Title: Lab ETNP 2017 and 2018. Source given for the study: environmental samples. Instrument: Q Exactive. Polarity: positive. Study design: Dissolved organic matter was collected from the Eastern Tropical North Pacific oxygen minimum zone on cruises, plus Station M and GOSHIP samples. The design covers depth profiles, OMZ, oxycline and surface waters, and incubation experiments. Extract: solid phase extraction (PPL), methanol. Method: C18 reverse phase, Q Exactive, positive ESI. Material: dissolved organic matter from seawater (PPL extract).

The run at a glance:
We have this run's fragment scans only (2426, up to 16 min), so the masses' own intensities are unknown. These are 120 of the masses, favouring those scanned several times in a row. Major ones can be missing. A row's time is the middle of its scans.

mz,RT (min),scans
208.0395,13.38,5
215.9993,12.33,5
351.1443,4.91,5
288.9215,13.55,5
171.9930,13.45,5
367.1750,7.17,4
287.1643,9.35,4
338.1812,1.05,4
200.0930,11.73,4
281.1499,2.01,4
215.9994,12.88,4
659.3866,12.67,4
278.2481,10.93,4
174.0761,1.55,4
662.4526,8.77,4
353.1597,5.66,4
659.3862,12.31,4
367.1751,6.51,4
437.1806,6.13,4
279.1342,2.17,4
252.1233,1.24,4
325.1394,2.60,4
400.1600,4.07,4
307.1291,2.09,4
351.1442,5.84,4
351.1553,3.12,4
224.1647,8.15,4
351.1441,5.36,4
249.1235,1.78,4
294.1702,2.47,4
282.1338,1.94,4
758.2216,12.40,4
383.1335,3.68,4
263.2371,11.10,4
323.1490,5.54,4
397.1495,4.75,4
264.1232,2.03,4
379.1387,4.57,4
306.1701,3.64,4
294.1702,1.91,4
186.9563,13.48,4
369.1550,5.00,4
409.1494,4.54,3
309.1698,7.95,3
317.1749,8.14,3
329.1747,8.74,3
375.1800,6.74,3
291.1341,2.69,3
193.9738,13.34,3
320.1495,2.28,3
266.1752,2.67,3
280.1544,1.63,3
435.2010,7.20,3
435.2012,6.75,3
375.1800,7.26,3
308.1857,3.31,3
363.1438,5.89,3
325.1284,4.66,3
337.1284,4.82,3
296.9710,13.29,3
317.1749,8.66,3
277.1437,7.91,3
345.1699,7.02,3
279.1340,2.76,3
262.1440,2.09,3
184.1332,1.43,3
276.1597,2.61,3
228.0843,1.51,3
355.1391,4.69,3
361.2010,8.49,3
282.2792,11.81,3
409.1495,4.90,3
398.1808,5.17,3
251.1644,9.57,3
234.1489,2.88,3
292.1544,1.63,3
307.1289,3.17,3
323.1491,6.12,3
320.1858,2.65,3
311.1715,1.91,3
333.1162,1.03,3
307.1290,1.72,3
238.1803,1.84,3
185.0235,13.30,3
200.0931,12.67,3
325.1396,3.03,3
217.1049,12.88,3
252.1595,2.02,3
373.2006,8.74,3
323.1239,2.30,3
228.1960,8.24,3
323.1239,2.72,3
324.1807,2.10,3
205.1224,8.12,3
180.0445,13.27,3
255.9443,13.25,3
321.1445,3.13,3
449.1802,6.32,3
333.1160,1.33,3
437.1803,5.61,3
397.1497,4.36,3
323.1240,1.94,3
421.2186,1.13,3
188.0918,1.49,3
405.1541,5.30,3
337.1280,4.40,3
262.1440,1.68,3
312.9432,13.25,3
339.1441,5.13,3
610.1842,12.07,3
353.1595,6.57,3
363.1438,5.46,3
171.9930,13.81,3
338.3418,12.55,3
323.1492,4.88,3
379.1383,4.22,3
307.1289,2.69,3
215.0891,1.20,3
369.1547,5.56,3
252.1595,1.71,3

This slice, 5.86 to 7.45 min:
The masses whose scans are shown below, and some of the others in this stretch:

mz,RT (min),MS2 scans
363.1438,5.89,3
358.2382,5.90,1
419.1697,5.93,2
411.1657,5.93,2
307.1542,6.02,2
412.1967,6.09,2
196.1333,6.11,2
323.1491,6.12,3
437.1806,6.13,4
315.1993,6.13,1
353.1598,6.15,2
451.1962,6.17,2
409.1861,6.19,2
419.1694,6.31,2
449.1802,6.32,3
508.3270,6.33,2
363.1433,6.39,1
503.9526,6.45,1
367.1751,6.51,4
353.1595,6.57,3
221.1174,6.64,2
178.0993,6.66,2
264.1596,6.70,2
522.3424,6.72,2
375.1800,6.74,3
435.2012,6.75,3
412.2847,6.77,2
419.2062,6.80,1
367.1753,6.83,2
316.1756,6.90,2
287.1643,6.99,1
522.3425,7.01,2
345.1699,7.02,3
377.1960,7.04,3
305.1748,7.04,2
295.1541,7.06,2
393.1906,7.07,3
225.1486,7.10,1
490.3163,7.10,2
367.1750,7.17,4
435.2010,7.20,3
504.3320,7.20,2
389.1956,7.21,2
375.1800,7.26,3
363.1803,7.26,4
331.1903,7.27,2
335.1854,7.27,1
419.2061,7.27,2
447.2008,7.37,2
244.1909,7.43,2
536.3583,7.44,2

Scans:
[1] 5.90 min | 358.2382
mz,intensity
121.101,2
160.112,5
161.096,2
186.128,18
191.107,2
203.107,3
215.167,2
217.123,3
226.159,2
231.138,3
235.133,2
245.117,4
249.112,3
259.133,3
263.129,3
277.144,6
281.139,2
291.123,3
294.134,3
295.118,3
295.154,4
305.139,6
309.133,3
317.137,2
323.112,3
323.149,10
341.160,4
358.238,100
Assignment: Ion formula probably C22H32NO3+.

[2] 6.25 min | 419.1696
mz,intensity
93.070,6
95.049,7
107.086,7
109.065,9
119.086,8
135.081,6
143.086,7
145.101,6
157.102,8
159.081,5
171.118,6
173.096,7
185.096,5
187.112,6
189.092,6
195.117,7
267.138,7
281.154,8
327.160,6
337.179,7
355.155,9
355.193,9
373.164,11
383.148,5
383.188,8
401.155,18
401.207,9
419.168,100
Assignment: Precursor loses 2 H2O to 383.148, CH2O2 to 373.164. Ion formula probably C22H27O8+.

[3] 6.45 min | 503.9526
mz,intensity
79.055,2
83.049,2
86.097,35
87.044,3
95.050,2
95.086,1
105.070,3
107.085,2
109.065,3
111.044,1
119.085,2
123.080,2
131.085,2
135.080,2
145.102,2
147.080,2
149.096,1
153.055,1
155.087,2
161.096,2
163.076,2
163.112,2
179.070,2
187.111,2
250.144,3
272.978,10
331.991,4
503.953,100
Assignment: Low-mass fragments fit 109.065 C7H9O+, 105.070 C8H9+, 87.044 C4H7O2+, 86.097 C5H12N+, 83.049 C5H7O+. Commonly read as 86.097 (leucine or isoleucine immonium), though other structures fit. Formula: undetermined. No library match.

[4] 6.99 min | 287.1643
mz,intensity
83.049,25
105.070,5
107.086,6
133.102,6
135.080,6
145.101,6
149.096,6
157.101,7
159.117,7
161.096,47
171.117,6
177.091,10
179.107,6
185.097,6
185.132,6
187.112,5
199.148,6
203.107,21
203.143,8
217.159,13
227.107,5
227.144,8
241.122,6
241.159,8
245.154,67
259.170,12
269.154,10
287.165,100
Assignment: Fragment formulas: 259.170 C17H23O2+, 245.154 C16H21O2+, 217.159 C15H21O+, 203.107 C13H15O2+, 161.096 C11H13O+, 83.049 C5H7O+. Composition C18H23O3+; not identified further.

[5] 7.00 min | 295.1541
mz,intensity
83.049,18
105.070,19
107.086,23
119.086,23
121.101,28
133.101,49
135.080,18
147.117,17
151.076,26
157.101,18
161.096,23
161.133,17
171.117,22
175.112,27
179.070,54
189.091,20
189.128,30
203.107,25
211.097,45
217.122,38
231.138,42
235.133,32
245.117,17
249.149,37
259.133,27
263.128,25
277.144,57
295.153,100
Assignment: Fragment formulas: 277.144 C16H21O4+, 211.097 C11H15O4+, 179.070 C10H11O3+, 133.101 C10H13+. Likely formula C16H22O5 ([M+H]+, ion C16H23O5+).

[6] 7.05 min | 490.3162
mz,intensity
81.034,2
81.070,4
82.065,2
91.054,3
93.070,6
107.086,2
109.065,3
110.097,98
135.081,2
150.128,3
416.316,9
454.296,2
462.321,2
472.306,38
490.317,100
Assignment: Fragments: 472.306 C28H42NO5+, 416.316 C26H42NO3+, 110.097 C7H12N+. Composition C28H44NO6+; not identified further.

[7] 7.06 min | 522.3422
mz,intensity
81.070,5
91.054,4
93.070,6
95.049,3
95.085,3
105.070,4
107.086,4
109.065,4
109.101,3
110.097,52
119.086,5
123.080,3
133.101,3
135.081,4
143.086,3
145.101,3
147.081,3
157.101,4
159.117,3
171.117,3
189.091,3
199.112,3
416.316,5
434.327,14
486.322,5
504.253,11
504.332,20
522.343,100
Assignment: Composition C29H48NO7+; not identified further.

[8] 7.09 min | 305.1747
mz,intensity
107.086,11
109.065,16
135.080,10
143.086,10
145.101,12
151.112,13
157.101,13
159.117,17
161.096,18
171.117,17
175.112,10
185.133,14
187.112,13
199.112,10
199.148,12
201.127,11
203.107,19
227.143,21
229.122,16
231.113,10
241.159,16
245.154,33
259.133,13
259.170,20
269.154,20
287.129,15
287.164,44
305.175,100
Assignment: Assigned product ions: 287.164 C18H23O3+, 269.154 C18H21O2+, 245.154 C16H21O2+, 227.143 C16H19O+. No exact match. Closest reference: parthenolide, C=C1C(=O)OC2C1CCC(C)=CCCC1(C)OC21 ([M+H]+ 249.1485), shifted by +56.0262 (+C3H4O). Ion C18H25O4+, neutral C18H24O4. The scaffold is a hypothesis.

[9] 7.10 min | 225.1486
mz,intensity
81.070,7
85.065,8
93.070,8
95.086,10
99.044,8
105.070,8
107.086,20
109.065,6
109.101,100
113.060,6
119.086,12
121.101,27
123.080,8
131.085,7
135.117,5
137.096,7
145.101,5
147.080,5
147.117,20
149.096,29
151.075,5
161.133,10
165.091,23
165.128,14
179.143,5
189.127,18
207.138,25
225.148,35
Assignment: Peaks explained: 207.138 C13H19O2+, 165.091 C10H13O2+, 149.096 C10H13O+, 147.117 C11H15+, 121.101 C9H13+, 109.101 C8H13+. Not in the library, but it fragments like 7-methylidene-10-oxo-4-propan-2-ylundec-5-enoic acid (C=C(C=CC(CCC(=O)O)C(C)C)CCC(C)=O) offset by -28.0313 = -C2H4. So [M+H]+ of C13H20O3. The formula is firmer than the structure.

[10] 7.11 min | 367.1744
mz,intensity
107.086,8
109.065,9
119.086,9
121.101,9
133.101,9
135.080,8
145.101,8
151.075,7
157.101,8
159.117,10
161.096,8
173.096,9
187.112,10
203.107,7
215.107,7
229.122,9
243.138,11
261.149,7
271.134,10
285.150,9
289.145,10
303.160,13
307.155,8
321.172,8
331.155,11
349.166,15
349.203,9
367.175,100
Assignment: Fragment formulas: 349.166 C19H25O6+, 303.160 C18H23O4+, 243.138 C16H19O2+. Composition C19H27O7+; not identified further.

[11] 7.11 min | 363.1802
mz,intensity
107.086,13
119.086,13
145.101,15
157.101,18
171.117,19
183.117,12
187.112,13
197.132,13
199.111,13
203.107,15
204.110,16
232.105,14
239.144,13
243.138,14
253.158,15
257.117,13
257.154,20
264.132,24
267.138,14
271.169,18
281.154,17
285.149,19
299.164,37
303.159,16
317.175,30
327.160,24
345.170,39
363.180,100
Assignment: Assigned product ions: 345.170 C20H25O5+, 327.160 C20H23O4+, 317.175 C19H25O4+, 299.164 C19H23O3+, 285.149 C18H21O3+, 257.154 C17H21O2+. Likely formula C20H26O6 ([M+H]+, ion C20H27O6+).

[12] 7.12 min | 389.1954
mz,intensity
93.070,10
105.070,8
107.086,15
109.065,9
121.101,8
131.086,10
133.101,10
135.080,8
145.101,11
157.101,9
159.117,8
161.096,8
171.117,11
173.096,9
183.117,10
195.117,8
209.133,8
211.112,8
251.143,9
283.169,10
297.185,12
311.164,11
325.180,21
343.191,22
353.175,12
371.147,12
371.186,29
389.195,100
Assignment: Peaks explained: 371.186 C22H27O5+, 353.175 C22H25O4+, 343.191 C21H27O4+, 325.180 C21H25O3+, 297.185 C20H25O2+, 107.086 C8H11+. Composition C22H29O6+; not identified further.

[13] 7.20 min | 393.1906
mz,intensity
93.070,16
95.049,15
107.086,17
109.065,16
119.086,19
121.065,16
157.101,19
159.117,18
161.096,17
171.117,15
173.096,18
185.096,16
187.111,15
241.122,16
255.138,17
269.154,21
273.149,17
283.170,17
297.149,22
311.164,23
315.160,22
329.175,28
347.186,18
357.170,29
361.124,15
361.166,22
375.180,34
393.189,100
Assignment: Peaks explained: 375.180 C21H27O6+, 357.170 C21H25O5+, 329.175 C20H25O4+, 311.164 C20H23O3+. Likely formula C21H28O7 ([M+H]+, ion C21H29O7+).

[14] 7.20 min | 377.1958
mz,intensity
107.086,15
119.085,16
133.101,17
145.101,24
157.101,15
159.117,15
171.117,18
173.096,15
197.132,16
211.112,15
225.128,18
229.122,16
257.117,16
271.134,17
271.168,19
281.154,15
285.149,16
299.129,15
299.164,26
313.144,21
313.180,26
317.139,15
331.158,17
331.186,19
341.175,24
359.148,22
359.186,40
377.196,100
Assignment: Peaks explained: 359.186 C21H27O5+, 341.175 C21H25O4+, 313.180 C20H25O3+, 299.164 C19H23O3+. Composition C21H29O6+; not identified further. Likely class: Prenol lipids.

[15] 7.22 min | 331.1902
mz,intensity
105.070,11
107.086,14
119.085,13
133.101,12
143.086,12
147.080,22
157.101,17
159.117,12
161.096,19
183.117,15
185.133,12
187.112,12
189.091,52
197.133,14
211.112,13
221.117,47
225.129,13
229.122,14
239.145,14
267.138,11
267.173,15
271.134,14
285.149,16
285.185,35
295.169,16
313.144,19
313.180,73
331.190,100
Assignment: Assigned ions: 313.180 C20H25O3+, 285.185 C19H25O2+, 221.117 C13H17O3+, 189.091 C12H13O2+. Composition C20H27O4+; not identified further.

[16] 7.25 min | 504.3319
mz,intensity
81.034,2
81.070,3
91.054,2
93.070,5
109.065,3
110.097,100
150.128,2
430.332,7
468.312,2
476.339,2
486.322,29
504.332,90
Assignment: Assigned product ions: 486.322 C29H44NO5+, 430.332 C27H44NO3+, 110.097 C7H12N+. Composition C29H46NO6+; not identified further.

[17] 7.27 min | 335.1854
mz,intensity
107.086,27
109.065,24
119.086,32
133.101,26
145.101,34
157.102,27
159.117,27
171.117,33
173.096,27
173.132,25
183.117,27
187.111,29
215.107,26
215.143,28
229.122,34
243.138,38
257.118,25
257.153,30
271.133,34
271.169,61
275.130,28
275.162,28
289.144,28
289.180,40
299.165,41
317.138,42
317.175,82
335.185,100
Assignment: Fragments: 317.175 C19H25O4+, 299.165 C19H23O3+, 289.180 C18H25O3+, 271.169 C18H23O2+. Composition C19H27O5+; not identified further.

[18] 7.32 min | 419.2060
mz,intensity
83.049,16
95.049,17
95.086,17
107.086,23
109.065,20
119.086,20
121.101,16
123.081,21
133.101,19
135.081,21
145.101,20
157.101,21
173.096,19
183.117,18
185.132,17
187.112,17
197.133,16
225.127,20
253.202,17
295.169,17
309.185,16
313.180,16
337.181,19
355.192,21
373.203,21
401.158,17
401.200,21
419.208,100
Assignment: Fragment formulas: 355.192 C22H27O4+, 225.127 C16H17O+, 157.101 C12H13+, 135.081 C9H11O+, 123.081 C8H11O+, 107.086 C8H11+. Composition C23H31O7+; not identified further.

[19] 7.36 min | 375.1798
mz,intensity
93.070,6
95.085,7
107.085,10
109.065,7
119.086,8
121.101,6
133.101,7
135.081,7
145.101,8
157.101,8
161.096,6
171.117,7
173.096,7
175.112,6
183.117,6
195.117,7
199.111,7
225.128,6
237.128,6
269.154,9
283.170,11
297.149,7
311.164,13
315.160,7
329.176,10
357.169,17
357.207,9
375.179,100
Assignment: Fragments: 357.169 C21H25O5+, 311.164 C20H23O3+. Composition C21H27O6+; not identified further.

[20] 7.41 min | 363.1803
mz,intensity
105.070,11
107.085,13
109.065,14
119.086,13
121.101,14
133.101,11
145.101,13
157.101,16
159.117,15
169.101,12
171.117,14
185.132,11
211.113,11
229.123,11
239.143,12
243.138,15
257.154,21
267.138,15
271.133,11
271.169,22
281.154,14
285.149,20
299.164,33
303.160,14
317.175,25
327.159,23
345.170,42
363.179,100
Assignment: Peaks explained: 345.170 C20H25O5+, 327.159 C20H23O4+, 317.175 C19H25O4+, 299.164 C19H23O3+, 271.169 C18H23O2+, 257.154 C17H21O2+. Likely formula C20H26O6 ([M+H]+, ion C20H27O6+).

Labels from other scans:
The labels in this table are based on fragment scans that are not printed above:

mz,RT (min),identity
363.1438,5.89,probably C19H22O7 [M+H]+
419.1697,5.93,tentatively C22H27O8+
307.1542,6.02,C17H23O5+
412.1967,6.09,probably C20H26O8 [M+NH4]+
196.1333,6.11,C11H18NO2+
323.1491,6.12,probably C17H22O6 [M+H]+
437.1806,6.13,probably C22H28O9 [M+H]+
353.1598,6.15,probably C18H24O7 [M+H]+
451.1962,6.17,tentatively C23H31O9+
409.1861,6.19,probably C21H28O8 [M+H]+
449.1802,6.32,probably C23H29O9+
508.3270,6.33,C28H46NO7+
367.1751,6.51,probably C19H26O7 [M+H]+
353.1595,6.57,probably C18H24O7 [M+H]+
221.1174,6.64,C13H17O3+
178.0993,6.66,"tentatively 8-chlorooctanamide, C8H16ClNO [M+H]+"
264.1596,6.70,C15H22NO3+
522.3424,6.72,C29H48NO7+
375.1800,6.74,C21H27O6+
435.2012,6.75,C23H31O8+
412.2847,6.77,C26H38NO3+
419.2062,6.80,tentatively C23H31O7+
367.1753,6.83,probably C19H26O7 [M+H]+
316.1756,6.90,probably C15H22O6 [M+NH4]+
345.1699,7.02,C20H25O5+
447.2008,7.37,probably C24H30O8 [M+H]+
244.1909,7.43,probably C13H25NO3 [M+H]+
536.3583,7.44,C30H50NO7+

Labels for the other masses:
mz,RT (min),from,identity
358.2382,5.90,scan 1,tentatively C22H32NO3+
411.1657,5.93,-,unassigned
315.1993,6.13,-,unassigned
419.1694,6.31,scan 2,tentatively C22H27O8+
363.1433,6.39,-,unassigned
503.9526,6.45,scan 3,unassigned
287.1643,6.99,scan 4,C18H23O3+
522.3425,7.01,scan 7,C29H48NO7+
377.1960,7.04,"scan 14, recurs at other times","C21H29O6+ (perhaps background, or a peak's tail)"
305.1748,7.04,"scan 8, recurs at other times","probably C18H24O4 [M+H]+ (perhaps background, or a peak's tail)"
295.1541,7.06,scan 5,probably C16H22O5 [M+H]+
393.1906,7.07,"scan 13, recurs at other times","probably C21H28O7 [M+H]+ (perhaps background, or a peak's tail)"
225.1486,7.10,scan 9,probably C13H20O3 [M+H]+
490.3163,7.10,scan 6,C28H44NO6+
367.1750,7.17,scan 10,C19H27O7+
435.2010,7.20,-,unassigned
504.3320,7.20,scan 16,C29H46NO6+
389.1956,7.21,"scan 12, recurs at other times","C22H29O6+ (perhaps background, or a peak's tail)"
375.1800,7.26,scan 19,C21H27O6+
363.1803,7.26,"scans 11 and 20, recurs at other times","probably C20H26O6 [M+H]+ (perhaps background, or a peak's tail)"
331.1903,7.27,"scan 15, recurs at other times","C20H27O4+ (perhaps background, or a peak's tail)"
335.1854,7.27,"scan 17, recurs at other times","C19H27O5+ (perhaps background, or a peak's tail)"
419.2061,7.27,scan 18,C23H31O7+